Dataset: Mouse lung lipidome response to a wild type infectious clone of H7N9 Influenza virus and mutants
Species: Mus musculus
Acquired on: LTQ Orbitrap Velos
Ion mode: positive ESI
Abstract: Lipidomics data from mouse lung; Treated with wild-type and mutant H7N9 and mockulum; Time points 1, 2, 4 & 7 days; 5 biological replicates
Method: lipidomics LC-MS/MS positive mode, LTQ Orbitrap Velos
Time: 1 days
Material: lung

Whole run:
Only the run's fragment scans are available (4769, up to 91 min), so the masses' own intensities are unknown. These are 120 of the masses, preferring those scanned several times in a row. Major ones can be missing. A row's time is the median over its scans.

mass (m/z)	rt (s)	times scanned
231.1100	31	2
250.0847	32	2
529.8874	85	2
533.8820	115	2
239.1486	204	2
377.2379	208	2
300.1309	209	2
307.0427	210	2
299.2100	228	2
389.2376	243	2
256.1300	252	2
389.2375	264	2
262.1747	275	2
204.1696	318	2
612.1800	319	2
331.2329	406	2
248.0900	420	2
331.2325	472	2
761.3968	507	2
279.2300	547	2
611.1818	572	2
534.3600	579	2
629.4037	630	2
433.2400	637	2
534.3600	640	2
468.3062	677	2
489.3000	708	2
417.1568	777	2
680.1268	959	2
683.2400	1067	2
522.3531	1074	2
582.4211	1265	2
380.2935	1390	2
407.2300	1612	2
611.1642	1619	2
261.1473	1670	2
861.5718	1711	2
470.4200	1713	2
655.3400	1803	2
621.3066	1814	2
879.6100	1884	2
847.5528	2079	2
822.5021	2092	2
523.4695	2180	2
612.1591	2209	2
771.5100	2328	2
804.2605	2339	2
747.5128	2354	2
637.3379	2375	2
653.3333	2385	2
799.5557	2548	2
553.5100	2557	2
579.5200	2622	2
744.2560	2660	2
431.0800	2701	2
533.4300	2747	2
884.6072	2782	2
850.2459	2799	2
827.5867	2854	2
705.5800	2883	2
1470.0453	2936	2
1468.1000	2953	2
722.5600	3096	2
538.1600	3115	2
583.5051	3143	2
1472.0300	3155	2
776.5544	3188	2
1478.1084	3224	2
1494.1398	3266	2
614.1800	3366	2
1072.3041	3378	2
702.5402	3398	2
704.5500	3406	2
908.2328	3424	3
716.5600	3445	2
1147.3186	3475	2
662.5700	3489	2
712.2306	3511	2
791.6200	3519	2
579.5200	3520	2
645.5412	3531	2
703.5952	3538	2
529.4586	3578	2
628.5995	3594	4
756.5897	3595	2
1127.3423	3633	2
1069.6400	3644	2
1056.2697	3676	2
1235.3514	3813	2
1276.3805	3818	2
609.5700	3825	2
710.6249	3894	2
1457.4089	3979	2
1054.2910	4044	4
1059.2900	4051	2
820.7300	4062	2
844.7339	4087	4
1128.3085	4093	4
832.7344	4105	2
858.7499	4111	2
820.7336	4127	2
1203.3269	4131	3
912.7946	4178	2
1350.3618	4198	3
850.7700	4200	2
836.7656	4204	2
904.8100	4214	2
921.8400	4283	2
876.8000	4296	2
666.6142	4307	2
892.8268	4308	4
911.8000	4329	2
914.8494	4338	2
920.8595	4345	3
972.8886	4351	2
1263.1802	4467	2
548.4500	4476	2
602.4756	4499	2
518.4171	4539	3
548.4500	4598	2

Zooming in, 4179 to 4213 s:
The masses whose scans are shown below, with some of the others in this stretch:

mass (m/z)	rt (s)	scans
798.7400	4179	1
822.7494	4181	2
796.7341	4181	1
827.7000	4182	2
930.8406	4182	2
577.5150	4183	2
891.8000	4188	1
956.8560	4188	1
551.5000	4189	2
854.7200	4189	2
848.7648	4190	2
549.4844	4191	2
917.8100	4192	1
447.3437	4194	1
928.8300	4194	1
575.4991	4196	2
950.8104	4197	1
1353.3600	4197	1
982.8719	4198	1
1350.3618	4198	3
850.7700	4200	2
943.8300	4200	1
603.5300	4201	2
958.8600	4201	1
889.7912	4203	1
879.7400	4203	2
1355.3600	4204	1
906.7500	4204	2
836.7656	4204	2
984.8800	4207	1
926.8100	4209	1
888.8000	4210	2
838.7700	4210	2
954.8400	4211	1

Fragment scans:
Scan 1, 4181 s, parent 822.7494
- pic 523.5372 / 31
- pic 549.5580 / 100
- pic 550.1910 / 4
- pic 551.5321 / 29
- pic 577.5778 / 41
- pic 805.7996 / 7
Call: Ion formula C51H100NO6+; adduct and structure open. Likely class: Glycerolipids. This scan alone may not settle the call.
Assigned peaks: 549.5580 C37H73O2+

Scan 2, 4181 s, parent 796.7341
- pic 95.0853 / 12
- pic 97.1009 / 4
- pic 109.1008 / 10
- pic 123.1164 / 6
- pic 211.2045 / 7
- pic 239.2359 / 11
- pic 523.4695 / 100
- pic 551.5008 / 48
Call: [M+NH4]+ of TG 46:0, C49H94O6 (rule-based lipid annotation).
Assigned peaks: 551.5008 C35H67O4+; 523.4695 C33H63O4+; 239.2359 C16H31O+; 211.2045 C14H27O+; 123.1164 C9H15+; 109.1008 C8H13+; 97.1009 C7H13+; 95.0853 C7H11+

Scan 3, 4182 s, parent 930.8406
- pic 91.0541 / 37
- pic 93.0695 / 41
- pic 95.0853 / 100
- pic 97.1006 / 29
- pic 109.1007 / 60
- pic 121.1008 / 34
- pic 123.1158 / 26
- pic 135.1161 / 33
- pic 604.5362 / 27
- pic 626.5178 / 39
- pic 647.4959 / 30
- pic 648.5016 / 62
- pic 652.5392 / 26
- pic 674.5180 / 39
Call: Best ion formula, uncertain: C59H112NO6+.
Assigned peaks: 135.1161 C10H15+; 123.1158 C9H15+; 121.1008 C9H13+; 109.1007 C8H13+; 97.1006 C7H13+; 95.0853 C7H11+; 93.0695 C7H9+; 91.0541 C7H7+

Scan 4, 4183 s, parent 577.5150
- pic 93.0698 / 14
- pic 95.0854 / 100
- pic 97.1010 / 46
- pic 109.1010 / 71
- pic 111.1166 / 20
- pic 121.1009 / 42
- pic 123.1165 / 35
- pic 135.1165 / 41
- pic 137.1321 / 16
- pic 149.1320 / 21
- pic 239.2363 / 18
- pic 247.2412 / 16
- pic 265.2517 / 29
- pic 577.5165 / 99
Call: Ion formula C37H69O4+; adduct and structure open. Likely class: Glycerolipids.
Assigned peaks: 577.5165 precursor; 265.2517 C18H33O+; 247.2412 C18H31+; 239.2363 C16H31O+; 149.1320 C11H17+; 137.1321 C10H17+; 135.1165 C10H15+; 123.1165 C9H15+; 121.1009 C9H13+; 111.1166 C8H15+; 109.1010 C8H13+; 97.1010 C7H13+; 95.0854 C7H11+; 93.0698 C7H9+

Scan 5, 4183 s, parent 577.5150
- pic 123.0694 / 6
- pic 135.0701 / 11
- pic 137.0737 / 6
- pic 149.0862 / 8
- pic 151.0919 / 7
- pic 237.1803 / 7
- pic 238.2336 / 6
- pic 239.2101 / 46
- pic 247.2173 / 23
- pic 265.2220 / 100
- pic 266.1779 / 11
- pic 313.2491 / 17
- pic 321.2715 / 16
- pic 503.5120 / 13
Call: Ion formula C37H69O4+; adduct and structure open. This scan alone may not settle the call. Some main peaks are unassigned, so the spectrum may be mixed.

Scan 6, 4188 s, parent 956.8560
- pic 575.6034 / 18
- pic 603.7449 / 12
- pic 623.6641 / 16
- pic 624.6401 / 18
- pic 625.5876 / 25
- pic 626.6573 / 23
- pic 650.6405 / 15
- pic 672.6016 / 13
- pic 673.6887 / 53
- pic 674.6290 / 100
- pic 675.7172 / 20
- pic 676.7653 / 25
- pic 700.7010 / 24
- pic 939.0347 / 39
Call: Best ion formula, uncertain: C61H114NO6+. Likely class: Glycerolipids.
Assigned peaks: 676.7653 C47H98N+; 674.6290 C40H84NO6+; 672.6016 C44H80O4+•; 650.6405 C42H84NO3+; 626.6573 C44H84N+; 625.5876 C43H77O2+; 624.6401 C44H82N+

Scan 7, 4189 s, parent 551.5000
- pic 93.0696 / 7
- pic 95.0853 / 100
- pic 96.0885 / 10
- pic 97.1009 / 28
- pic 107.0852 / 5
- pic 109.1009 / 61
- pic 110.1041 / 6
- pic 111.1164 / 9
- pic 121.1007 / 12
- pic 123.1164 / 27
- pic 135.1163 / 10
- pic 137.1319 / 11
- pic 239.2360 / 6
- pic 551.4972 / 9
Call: Best ion formula, uncertain: C35H67O4+. Likely class: Glycerolipids. This scan alone may not settle the call.
Assigned peaks: 551.4972 precursor; 239.2360 C16H31O+; 137.1319 C10H17+; 135.1163 C10H15+; 123.1164 C9H15+; 121.1007 C9H13+; 111.1164 C8H15+; 109.1009 C8H13+; 107.0852 C8H11+; 97.1009 C7H13+; 95.0853 C7H11+; 93.0696 C7H9+

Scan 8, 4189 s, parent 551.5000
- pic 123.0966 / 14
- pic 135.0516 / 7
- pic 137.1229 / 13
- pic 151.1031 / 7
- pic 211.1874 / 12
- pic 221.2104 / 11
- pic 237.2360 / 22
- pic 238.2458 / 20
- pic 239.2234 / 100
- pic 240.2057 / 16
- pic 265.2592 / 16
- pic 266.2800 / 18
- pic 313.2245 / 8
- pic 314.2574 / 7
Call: Ion formula C35H67O4+; adduct and structure open. This scan alone may not settle the call.

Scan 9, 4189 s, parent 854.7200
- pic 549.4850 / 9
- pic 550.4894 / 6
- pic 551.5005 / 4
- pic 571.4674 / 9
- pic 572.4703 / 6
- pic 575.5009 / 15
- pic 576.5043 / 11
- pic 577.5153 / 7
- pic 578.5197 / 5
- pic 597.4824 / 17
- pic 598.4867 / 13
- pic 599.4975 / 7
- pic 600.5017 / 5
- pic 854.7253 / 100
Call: Lipid: TG 51:6 (C54H92O6, [M+NH4]+).
Assigned peaks: 854.7253 precursor; 577.5153 C37H69O4+; 575.5009 C37H67O4+; 571.4674 C37H63O4+; 551.5005 C35H67O4+; 549.4850 C35H65O4+

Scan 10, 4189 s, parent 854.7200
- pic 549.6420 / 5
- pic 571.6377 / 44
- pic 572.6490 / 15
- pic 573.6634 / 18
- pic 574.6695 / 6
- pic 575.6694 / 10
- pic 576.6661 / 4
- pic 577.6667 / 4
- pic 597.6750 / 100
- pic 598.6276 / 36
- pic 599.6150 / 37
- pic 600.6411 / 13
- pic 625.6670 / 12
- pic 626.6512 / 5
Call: Best ion formula, uncertain: C54H96NO6+. This scan alone may not settle the call.

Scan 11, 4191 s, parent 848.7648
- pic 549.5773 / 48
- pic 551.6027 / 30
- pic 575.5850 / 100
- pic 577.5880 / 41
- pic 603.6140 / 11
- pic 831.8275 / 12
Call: Ion formula C53H102NO6+; adduct and structure open. This scan alone may not settle the call.

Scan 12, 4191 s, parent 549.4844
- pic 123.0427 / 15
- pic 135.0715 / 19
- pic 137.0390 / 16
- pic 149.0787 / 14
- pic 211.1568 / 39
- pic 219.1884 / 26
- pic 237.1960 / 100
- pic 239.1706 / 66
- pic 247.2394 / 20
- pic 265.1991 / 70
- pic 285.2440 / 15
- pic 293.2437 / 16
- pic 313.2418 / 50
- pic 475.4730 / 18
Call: Ion formula C35H65O4+; adduct and structure open. This scan alone may not settle the call. Some main peaks are unassigned, so the spectrum may be mixed.

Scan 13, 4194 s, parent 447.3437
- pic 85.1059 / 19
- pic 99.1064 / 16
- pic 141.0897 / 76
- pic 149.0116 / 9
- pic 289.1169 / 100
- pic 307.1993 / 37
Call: Best ion formula, uncertain: C28H47O4+. This scan alone may not settle the call. Some main peaks are unassigned, so the spectrum may be mixed.

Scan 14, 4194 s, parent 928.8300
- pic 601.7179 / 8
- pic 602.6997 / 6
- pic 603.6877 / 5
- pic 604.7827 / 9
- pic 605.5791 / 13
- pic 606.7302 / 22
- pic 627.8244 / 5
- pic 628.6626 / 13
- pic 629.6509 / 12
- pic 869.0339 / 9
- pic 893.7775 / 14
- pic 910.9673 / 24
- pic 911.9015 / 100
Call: Best ion formula, uncertain: C59H110NO6+. Some main peaks are unassigned, so the spectrum may be mixed.

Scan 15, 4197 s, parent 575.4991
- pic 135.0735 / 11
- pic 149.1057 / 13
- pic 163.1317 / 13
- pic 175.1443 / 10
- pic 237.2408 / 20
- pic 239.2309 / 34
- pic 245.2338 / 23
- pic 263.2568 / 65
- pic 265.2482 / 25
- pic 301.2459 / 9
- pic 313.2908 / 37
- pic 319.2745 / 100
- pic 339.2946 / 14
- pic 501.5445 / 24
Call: Ion formula C37H67O4+; adduct and structure open. This scan alone may not settle the call. Some main peaks are unassigned, so the spectrum may be mixed.

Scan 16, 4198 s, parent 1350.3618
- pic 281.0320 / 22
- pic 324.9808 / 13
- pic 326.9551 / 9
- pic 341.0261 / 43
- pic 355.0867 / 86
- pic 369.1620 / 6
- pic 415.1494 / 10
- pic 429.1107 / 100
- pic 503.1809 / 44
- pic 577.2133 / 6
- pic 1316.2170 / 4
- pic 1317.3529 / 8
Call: Reads as siloxane background ion. This scan alone may not settle the call.

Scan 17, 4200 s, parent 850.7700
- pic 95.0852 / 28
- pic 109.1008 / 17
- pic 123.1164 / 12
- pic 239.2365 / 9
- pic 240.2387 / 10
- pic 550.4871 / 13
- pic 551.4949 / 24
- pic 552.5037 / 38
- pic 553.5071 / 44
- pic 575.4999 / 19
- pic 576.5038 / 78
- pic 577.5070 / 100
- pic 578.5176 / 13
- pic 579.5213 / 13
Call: Best ion formula, uncertain: C53H102NO6+. Likely class: Glycerolipids. What was isolated is the M+2 isotope of that ion.

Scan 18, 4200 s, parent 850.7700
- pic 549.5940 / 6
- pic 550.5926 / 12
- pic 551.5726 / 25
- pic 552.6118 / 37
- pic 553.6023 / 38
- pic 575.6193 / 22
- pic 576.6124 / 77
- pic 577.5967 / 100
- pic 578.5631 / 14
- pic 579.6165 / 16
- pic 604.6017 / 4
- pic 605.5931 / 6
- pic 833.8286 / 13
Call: Ion formula C53H102NO6+; adduct and structure open. What was isolated is the M+2 isotope of that ion.

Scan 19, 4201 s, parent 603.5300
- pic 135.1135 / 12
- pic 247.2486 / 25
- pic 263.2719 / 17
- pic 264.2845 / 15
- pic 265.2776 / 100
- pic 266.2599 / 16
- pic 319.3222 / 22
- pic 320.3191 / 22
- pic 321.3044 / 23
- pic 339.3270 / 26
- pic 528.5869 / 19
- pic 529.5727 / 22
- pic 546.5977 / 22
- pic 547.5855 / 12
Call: Best ion formula, uncertain: C39H71O4+. Some main peaks are unassigned, so the spectrum may be mixed.

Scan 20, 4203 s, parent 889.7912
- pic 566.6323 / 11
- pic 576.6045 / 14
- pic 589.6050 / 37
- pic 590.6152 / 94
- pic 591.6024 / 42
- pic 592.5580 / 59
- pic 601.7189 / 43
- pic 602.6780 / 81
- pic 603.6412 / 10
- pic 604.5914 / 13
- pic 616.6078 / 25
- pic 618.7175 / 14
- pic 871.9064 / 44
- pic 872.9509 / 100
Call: Best ion formula, uncertain: C55H105N2O6+. This ion alone may not settle the call.

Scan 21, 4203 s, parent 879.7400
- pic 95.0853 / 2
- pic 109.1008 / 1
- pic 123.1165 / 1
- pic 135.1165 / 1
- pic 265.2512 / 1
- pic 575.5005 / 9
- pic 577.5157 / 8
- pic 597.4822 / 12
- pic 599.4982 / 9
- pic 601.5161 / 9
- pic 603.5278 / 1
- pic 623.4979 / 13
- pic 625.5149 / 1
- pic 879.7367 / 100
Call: Likely formula C55H100O6 ([M+Na]+, ion C55H100NaO6+). Likely class: Glycerolipids.
Assigned peaks: 879.7367 precursor; 623.4979 C39H68NaO4+; 603.5278 C37H72NaO4+; 597.4822 C37H66NaO4+; 265.2512 C18H33O+; 135.1165 C10H15+; 123.1165 C9H15+; 109.1008 C8H13+; 95.0853 C7H11+

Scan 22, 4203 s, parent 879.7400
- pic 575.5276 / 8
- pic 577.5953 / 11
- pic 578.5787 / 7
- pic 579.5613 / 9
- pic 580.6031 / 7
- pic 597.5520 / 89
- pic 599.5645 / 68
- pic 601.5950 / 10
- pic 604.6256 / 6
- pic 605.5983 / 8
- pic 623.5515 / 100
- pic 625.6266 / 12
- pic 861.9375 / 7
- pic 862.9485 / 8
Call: Ion formula C55H100NaO6+; adduct and structure open. This scan alone may not settle the call.

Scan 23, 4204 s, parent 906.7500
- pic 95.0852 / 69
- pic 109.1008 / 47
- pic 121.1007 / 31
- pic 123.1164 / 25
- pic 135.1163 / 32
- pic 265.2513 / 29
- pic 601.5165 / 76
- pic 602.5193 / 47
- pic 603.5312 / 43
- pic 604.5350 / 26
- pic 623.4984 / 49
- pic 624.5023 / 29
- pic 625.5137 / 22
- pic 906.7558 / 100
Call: Best ion formula, uncertain: C58H100NO6+. This scan alone may not settle the call.
Assigned peaks: 906.7558 precursor; 625.5137 C41H69O4+; 623.4984 C41H67O4+; 603.5312 C39H71O4+; 601.5165 C39H69O4+; 265.2513 C18H33O+; 135.1163 C10H15+; 123.1164 C9H15+; 121.1007 C9H13+; 109.1008 C8H13+; 95.0852 C7H11+

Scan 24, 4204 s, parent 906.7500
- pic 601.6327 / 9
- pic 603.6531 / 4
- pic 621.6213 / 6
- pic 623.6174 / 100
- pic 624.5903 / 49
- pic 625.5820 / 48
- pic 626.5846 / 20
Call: Best ion formula, uncertain: C58H100NO6+. This scan alone may not settle the call.
Assigned peaks: 624.5903 C39H78NO4+

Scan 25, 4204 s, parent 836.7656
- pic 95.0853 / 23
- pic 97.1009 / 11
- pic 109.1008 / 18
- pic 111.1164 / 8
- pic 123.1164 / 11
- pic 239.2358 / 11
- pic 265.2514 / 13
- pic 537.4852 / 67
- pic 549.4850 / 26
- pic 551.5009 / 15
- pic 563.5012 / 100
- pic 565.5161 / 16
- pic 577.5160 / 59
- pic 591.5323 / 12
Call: Lipid: TG 49:1 (C52H98O6, [M+NH4]+).
Assigned peaks: 591.5323 C38H71O4+; 577.5160 C37H69O4+; 565.5161 C36H69O4+; 563.5012 C36H67O4+; 551.5009 C35H67O4+; 549.4850 C35H65O4+; 537.4852 C34H65O4+; 265.2514 C18H33O+; 239.2358 C16H31O+; 123.1164 C9H15+; 111.1164 C8H15+; 109.1008 C8H13+; 97.1009 C7H13+; 95.0853 C7H11+

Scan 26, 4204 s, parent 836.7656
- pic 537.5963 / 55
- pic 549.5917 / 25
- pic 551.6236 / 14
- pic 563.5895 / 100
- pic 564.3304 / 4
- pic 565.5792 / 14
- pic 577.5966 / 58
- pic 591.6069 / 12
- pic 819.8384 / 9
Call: Ion formula C52H102NO6+; adduct and structure open. This scan alone may not settle the call.

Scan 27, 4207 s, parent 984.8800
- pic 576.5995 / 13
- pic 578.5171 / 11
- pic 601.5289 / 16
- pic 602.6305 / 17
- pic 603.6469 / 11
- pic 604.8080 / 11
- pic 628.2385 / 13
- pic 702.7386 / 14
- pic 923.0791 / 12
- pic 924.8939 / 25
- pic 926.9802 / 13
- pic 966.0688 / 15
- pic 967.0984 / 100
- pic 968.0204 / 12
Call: Best ion formula, uncertain: C63H116NO6+. What was isolated is the M+2 isotope of that ion.

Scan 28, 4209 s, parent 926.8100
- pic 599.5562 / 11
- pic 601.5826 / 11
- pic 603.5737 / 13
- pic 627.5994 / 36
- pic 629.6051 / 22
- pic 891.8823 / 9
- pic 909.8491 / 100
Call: Ion formula C59H108NO6+; adduct and structure open. This scan alone may not settle the call. Some main peaks are unassigned, so the spectrum may be mixed.

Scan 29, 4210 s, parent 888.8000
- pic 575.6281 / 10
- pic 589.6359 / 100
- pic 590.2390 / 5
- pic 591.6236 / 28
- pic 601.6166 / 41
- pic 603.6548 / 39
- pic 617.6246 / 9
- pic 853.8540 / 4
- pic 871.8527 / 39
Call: Ion formula C56H106NO6+; adduct and structure open. This scan alone may not settle the call.

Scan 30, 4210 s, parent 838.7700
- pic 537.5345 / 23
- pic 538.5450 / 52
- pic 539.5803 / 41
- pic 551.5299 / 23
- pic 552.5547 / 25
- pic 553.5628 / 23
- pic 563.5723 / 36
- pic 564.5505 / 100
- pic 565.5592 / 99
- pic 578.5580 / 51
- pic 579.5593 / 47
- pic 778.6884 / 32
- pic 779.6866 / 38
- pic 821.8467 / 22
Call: Best ion formula, uncertain: C52H102NO6+. What was isolated is the M+2 isotope of that ion.

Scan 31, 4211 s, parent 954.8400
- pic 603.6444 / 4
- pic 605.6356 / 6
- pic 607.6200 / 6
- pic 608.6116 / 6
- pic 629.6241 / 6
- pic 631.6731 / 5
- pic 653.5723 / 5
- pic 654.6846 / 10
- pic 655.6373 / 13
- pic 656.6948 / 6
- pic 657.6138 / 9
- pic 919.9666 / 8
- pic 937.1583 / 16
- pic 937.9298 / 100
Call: Best ion formula, uncertain: C61H112NO6+. This scan alone may not settle the call. Some main peaks are unassigned, so the spectrum may be mixed.

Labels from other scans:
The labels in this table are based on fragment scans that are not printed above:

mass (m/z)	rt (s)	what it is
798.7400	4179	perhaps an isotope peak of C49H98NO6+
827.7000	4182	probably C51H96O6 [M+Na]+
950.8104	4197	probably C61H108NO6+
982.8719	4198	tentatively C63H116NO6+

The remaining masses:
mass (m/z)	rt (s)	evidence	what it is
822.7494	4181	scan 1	probably C51H100NO6+
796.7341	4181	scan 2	TG 46:0, C49H94O6 [M+NH4]+
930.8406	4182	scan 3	tentatively C59H112NO6+
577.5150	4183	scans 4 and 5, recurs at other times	C37H69O4+ (perhaps background, or a peak's tail)
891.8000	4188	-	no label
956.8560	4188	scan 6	tentatively C61H114NO6+
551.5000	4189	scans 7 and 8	tentatively C35H67O4+
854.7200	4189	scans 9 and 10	TG 51:6, C54H92O6 [M+NH4]+
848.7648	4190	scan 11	probably C53H102NO6+
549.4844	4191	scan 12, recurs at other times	probably C35H65O4+ (the spectrum may be mixed) (perhaps background, or a peak's tail)
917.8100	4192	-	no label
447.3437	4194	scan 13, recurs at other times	tentatively C28H47O4+ (the spectrum may be mixed) (perhaps background, or a peak's tail)
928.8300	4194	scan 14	tentatively C59H110NO6+ (the spectrum may be mixed)
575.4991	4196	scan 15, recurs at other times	probably C37H67O4+ (the spectrum may be mixed) (perhaps background, or a peak's tail)
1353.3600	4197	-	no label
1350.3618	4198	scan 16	probably a siloxane background ion
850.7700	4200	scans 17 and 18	perhaps an isotope peak of C53H102NO6+
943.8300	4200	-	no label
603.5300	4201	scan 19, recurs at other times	tentatively C39H71O4+ (the spectrum may be mixed) (perhaps background, or a peak's tail)
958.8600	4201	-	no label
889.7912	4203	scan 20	tentatively C55H105N2O6+
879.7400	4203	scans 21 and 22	probably C55H100O6 [M+Na]+
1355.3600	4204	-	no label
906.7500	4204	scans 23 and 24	tentatively C58H100NO6+
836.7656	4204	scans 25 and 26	TG 49:1, C52H98O6 [M+NH4]+
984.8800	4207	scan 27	perhaps an isotope peak of C63H116NO6+
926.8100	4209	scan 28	probably C59H108NO6+ (the spectrum may be mixed)
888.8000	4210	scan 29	probably C56H106NO6+
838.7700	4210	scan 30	perhaps an isotope peak of C52H102NO6+
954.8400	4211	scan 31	tentatively C61H112NO6+ (the spectrum may be mixed)